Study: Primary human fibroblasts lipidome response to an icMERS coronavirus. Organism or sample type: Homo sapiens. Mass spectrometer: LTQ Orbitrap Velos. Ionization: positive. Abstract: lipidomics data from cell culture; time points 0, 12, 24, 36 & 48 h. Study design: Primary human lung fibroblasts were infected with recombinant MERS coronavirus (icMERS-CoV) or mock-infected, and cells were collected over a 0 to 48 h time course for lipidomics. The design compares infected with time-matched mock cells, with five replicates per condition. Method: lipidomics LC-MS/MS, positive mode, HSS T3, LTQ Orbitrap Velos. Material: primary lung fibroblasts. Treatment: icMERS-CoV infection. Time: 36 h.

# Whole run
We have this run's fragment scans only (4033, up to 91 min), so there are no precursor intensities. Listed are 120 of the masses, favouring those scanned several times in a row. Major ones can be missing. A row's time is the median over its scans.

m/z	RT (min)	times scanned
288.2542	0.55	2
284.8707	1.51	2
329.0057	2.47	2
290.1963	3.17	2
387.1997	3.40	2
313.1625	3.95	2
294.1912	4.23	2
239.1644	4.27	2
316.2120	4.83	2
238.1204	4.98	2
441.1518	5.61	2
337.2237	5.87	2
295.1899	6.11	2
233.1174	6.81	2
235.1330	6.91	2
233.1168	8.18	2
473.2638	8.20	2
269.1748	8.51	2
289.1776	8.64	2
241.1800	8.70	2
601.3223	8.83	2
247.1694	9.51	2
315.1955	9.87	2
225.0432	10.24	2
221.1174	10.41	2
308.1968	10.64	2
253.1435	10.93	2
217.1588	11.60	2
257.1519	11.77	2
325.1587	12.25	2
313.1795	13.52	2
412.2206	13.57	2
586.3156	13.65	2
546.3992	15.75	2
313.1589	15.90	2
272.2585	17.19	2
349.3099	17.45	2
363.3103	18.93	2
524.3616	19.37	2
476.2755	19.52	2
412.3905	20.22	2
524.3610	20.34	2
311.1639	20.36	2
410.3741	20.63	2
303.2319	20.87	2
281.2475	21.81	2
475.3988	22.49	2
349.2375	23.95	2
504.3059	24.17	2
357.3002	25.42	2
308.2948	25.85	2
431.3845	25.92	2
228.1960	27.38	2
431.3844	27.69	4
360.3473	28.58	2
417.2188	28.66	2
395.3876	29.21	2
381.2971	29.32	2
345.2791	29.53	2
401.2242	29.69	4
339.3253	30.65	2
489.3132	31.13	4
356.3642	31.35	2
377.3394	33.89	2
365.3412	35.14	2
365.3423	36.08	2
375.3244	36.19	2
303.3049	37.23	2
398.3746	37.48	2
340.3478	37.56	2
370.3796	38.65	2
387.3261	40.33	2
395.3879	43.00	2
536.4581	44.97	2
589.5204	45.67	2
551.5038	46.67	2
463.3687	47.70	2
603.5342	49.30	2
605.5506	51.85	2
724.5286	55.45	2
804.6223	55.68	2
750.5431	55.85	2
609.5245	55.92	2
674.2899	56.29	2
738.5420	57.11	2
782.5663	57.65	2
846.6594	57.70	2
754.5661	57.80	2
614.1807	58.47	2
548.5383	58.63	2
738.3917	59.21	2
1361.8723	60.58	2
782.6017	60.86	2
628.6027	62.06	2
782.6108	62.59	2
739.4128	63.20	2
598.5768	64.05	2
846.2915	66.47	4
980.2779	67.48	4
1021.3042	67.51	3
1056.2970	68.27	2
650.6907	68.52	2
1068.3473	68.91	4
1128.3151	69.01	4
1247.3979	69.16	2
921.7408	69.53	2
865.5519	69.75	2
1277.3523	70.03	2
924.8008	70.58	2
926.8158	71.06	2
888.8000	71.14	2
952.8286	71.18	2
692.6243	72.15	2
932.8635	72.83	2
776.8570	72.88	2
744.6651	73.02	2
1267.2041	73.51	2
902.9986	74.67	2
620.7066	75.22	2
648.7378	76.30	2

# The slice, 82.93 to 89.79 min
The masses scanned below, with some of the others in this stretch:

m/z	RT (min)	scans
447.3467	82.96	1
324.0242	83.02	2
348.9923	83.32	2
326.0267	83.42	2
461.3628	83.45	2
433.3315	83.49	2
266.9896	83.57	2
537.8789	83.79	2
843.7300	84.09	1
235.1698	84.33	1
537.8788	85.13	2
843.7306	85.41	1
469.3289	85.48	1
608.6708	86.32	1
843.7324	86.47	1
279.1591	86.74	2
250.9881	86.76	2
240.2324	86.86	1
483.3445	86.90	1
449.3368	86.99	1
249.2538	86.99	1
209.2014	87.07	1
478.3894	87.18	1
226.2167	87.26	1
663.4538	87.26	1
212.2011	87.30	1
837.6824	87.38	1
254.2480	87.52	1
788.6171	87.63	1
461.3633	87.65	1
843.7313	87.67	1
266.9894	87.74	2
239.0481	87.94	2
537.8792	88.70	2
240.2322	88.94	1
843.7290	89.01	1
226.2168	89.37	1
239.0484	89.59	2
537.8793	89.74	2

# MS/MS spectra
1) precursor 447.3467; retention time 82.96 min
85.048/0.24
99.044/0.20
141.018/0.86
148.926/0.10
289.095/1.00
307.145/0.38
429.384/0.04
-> Fragments with one fitting formula: 141.018 C6H5O4+, 99.044 C5H7O2+. No formula scored well. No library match.

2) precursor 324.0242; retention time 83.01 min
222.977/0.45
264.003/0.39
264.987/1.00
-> Precursor loses C2H4O2 to 264.003. Tentative formulas, best first: C11H12NNaO7P+, score 0.61. The first would be C11H12NO7P as [M+Na]+. Under C11H12NNaO7P+: fragment formulas: 264.987 C9H7NaO6P+, 264.003 C9H8NNaO5P+, 222.977 C7H5NaO5P+. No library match.

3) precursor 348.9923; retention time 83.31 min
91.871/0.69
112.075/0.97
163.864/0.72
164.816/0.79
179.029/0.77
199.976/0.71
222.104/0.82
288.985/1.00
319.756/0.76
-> Reads as inorganic or metal-containing ion.

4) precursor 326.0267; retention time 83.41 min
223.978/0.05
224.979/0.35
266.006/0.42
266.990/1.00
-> Precursor loses C2H4O2 to 266.006. Tentative formulas, best first: C12H12N3O4S2+, score 0.47; C14H7F3NO5+, score 0.33. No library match.

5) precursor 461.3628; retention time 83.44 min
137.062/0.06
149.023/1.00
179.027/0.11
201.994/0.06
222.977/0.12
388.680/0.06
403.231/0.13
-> C29H49O4+; most likely C29H48O4 as [M+H]+. No structure assigned. Class: Benzene and substituted derivatives.
Structure candidates for C29H48O4 [M+H]+, most likely first: 1-O-decyl 2-O-undecyl benzene-1,2-dicarboxylate, CCCCCCCCCCCOC(=O)c1ccccc1C(=O)OCCCCCCCCCC 15% | 2-henicosoxycarbonylbenzoic acid, CCCCCCCCCCCCCCCCCCCCCOC(=O)c1ccccc1C(=O)O 5% | 1-O-octyl 2-O-tridecyl benzene-1,2-dicarboxylate, CCCCCCCCCCCCCOC(=O)c1ccccc1C(=O)OCCCCCCCC 4% | something else 76%
Assigned peaks: 149.023 C8H5O3+

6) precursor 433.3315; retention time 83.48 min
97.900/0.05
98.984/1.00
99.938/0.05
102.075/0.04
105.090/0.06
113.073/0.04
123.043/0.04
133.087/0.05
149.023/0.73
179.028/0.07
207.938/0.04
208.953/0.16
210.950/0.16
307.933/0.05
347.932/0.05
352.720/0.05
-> Ion formula probably C27H45O4+. Some main peaks are unassigned, so the spectrum may be mixed.

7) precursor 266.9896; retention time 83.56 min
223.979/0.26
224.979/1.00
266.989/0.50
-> Reads as inorganic or metal-containing ion.

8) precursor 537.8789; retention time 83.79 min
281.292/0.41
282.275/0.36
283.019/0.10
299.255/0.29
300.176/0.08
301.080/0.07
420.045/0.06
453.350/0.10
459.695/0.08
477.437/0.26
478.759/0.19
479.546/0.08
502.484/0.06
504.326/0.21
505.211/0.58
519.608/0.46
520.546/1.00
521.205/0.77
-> Reads as inorganic or metal-containing ion. A better scan would help confirm this.

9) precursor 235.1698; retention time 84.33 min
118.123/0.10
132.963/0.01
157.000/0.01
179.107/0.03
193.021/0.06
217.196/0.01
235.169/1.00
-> Precursor loses C4H8 to 179.107. No formula scored well. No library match.

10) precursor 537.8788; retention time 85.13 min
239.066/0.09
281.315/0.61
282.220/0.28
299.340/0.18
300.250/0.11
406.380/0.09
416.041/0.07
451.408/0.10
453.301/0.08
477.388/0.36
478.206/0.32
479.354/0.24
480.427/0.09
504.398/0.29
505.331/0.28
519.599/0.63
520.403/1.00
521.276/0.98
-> Reads as inorganic or metal-containing ion. A better scan would help confirm this.

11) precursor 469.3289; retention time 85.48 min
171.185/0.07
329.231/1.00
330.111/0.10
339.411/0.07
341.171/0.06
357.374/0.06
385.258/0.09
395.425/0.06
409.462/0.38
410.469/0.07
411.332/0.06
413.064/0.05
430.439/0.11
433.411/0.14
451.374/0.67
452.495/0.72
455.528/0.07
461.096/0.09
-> Ion formula probably C28H46NaO4+. This ion alone may not settle the call. Some main peaks are unassigned, so the spectrum may be mixed.

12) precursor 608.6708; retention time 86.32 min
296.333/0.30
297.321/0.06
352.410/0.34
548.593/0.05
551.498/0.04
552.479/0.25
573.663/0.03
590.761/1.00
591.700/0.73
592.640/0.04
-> The ion is C41H86NO+. A better scan would help confirm this.

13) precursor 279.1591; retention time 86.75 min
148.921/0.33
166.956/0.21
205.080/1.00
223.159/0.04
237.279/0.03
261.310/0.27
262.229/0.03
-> The ion is C16H23O4+. A better scan would help confirm this. Some main peaks are unassigned, so the spectrum may be mixed.

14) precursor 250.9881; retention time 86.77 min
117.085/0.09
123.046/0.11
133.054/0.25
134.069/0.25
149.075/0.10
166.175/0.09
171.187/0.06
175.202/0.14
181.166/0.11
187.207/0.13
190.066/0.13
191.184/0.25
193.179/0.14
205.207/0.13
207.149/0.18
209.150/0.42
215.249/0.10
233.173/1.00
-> Reads as inorganic or metal-containing ion. A better scan would help confirm this.

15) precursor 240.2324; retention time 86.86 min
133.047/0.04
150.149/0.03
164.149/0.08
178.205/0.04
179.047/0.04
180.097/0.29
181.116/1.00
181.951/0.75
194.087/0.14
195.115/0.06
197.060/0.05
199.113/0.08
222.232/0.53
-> Ion formula probably C15H30NO+. A better scan would help confirm this. Some main peaks are unassigned, so the spectrum may be mixed.

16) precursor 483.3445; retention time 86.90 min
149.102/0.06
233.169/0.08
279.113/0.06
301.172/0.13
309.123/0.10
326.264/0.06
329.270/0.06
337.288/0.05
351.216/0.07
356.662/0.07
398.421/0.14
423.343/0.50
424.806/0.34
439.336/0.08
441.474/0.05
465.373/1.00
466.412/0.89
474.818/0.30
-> Ion formula probably C29H48NaO4+. A better scan would help confirm this. Some main peaks are unassigned, so the spectrum may be mixed.

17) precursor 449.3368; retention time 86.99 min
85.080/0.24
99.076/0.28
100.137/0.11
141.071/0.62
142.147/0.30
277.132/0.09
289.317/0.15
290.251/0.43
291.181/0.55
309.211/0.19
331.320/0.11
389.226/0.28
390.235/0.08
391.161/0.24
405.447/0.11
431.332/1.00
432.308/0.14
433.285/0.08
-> Ion formula probably C26H45N2O4+.

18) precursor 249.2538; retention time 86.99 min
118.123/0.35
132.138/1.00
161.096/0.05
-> Fragments with one fitting formula: 132.138 C7H18NO+, 118.123 C6H16NO+. No formula scored well. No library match.

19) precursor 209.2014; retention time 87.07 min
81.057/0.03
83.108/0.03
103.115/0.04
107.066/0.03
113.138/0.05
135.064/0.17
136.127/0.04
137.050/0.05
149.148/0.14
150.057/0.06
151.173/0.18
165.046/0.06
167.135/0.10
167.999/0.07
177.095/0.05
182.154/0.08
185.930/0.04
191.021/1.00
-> The ion is C13H25N2+. A better scan would help confirm this. Some main peaks are unassigned, so the spectrum may be mixed.

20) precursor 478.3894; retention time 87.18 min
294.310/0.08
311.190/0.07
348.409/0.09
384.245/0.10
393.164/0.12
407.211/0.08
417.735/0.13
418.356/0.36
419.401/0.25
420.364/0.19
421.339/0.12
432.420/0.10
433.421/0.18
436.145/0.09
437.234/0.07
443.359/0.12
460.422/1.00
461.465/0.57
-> Ion formula probably C29H52NO4+. A better scan would help confirm this. Some main peaks are unassigned, so the spectrum may be mixed.

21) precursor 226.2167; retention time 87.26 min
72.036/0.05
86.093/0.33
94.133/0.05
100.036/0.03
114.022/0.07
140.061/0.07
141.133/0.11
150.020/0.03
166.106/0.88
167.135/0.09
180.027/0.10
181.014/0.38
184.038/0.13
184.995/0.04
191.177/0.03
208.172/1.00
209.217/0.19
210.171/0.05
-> Ion formula probably C14H28NO+. This ion alone may not settle the call. Some main peaks are unassigned, so the spectrum may be mixed.

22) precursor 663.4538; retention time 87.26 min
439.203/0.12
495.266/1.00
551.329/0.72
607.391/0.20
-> [M+H]+ of C42H63O4P, probably Tris(2,4-di-tert-butylphenyl)phosphate, CC(C)(C)c1ccc(OP(=O)(Oc2ccc(C(C)(C)C)cc2C(C)(C)C)Oc2ccc(C(C)(C)C)cc2C(C)(C)C)c(C(C)(C)C)c1.
Structure candidates for C42H63O4P [M+H]+, most likely first: Tris(2,4-di-tert-butylphenyl)phosphate, CC(C)(C)c1ccc(OP(=O)(Oc2ccc(C(C)(C)C)cc2C(C)(C)C)Oc2ccc(C(C)(C)C)cc2C(C)(C)C)c(C(C)(C)C)c1 80% | tris(3,5-ditert-butylphenyl) phosphate, CC(C)(C)c1cc(OP(=O)(Oc2cc(C(C)(C)C)cc(C(C)(C)C)c2)Oc2cc(C(C)(C)C)cc(C(C)(C)C)c2)cc(C(C)(C)C)c1 4% | something else 16%
Assigned peaks: 607.391 C38H56O4P+ (loss of C4H8) | 551.329 C34H48O4P+ | 495.266 C30H40O4P+ | 439.203 C26H32O4P+

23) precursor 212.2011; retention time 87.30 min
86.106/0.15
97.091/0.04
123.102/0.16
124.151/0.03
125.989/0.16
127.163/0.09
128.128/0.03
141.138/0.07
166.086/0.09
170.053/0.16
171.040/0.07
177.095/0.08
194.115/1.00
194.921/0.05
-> Ion formula probably C13H26NO+. A better scan would help confirm this. Some main peaks are unassigned, so the spectrum may be mixed.

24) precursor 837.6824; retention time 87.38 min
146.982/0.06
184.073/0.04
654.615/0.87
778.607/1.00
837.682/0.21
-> Probably SM 42:1;O2, C47H95N2O6P, as [M+Na]+.
Assigned peaks: 837.682 precursor | 778.607 C44H86NNaO6P+ (loss of C3H9N) | 146.982 C2H5NaO4P+

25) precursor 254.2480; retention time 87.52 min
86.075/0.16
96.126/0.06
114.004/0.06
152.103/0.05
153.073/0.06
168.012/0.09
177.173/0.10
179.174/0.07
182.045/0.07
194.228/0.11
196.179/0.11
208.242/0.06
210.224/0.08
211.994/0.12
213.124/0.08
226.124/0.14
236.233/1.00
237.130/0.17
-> Ion formula probably C16H32NO+. Some main peaks are unassigned, so the spectrum may be mixed.

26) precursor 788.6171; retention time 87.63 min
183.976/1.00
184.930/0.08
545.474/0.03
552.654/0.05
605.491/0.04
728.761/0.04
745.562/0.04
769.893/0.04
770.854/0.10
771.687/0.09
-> Ion formula probably C44H87NO8P+.

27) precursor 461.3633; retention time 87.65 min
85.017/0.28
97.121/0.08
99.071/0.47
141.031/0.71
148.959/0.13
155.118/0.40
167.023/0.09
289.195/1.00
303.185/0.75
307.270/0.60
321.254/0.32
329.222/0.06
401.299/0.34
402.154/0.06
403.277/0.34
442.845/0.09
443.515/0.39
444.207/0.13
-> Ion formula probably C29H49O4+. A better scan would help confirm this. Some main peaks are unassigned, so the spectrum may be mixed.

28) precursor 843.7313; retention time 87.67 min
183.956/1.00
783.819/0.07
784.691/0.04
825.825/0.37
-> Ion formula probably C49H100N2O6P+. A better scan would help confirm this.

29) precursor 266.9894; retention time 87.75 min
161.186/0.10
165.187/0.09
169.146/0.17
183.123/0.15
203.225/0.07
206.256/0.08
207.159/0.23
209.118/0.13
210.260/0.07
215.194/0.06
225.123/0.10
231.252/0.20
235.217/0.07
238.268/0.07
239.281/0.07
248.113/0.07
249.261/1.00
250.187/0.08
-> Reads as inorganic or metal-containing ion. A better scan would help confirm this.

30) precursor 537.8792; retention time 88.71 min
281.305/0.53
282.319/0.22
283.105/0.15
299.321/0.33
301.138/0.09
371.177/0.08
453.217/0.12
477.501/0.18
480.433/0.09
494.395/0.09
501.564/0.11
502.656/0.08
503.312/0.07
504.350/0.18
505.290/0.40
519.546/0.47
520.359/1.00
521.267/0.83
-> Reads as inorganic or metal-containing ion. A better scan would help confirm this.

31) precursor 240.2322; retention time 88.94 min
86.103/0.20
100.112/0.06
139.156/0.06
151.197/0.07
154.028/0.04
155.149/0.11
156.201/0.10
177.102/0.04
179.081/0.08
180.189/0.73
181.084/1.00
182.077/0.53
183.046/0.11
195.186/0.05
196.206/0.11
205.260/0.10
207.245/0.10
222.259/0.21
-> Ion formula probably C15H30NO+. Some main peaks are unassigned, so the spectrum may be mixed.

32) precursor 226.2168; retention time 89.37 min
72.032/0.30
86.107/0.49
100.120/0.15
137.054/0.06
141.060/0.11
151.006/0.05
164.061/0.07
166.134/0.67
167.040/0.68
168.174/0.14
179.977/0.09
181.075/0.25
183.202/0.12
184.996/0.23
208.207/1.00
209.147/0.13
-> Ion formula probably C14H28NO+. Some main peaks are unassigned, so the spectrum may be mixed.

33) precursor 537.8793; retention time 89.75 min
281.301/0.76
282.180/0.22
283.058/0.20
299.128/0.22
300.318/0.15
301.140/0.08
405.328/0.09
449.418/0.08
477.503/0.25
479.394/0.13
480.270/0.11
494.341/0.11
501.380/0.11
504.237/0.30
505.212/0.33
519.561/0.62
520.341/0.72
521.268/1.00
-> Reads as inorganic or metal-containing ion. A better scan would help confirm this.

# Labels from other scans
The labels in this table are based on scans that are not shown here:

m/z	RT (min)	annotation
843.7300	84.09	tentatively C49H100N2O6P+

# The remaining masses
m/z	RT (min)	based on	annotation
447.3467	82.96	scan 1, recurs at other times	unassigned (perhaps background, or a peak's tail)
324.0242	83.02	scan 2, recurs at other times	unassigned (perhaps background, or a peak's tail)
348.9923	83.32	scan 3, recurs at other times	probably an inorganic or metal-containing ion (perhaps background, or a peak's tail)
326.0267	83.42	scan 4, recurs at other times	unassigned (perhaps background, or a peak's tail)
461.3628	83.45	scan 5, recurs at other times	probably C29H48O4 [M+H]+ (perhaps background, or a peak's tail)
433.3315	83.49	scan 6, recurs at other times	tentatively C27H45O4+ (the spectrum may be mixed) (perhaps background, or a peak's tail)
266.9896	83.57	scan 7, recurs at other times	probably an inorganic or metal-containing ion (perhaps background, or a peak's tail)
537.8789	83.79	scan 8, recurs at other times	probably an inorganic or metal-containing ion (perhaps background, or a peak's tail)
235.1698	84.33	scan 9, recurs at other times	unassigned (perhaps background, or a peak's tail)
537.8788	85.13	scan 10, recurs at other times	probably an inorganic or metal-containing ion (perhaps background, or a peak's tail)
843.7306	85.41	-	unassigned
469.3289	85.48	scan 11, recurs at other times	tentatively C28H46NaO4+ (the spectrum may be mixed) (perhaps background, or a peak's tail)
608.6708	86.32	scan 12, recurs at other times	probably C41H86NO+ (perhaps background, or a peak's tail)
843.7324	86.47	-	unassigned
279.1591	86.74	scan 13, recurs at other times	probably C16H23O4+ (the spectrum may be mixed) (perhaps background, or a peak's tail)
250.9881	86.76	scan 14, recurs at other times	probably an inorganic or metal-containing ion (perhaps background, or a peak's tail)
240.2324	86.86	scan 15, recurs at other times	tentatively C15H30NO+ (the spectrum may be mixed) (perhaps background, or a peak's tail)
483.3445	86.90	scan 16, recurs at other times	tentatively C29H48NaO4+ (the spectrum may be mixed) (perhaps background, or a peak's tail)
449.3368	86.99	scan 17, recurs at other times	tentatively C26H45N2O4+ (perhaps background, or a peak's tail)
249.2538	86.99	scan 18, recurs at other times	unassigned (perhaps background, or a peak's tail)
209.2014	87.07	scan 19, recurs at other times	probably C13H25N2+ (the spectrum may be mixed) (perhaps background, or a peak's tail)
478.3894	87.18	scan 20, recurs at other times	tentatively C29H52NO4+ (the spectrum may be mixed) (perhaps background, or a peak's tail)
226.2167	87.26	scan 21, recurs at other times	tentatively C14H28NO+ (the spectrum may be mixed) (perhaps background, or a peak's tail)
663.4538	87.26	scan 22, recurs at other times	likely Tris(2,4-di-tert-butylphenyl)phosphate, C42H63O4P [M+H]+, usually a lab contaminant (perhaps background, or a peak's tail)
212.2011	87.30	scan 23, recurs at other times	tentatively C13H26NO+ (the spectrum may be mixed) (perhaps background, or a peak's tail)
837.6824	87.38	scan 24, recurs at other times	likely SM 42:1;O2, C47H95N2O6P [M+Na]+ (perhaps background, or a peak's tail)
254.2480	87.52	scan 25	tentatively C16H32NO+ (the spectrum may be mixed)
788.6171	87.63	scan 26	tentatively C44H87NO8P+
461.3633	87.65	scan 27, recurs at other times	tentatively C29H49O4+ (the spectrum may be mixed) (perhaps background, or a peak's tail)
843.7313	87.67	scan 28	tentatively C49H100N2O6P+
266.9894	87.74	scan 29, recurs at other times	probably an inorganic or metal-containing ion (perhaps background, or a peak's tail)
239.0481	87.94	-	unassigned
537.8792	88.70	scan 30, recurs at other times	probably an inorganic or metal-containing ion (perhaps background, or a peak's tail)
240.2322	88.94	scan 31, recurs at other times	tentatively C15H30NO+ (the spectrum may be mixed) (perhaps background, or a peak's tail)
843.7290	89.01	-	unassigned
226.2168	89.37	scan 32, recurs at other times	tentatively C14H28NO+ (the spectrum may be mixed) (perhaps background, or a peak's tail)
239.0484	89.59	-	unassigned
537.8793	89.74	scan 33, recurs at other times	probably an inorganic or metal-containing ion (perhaps background, or a peak's tail)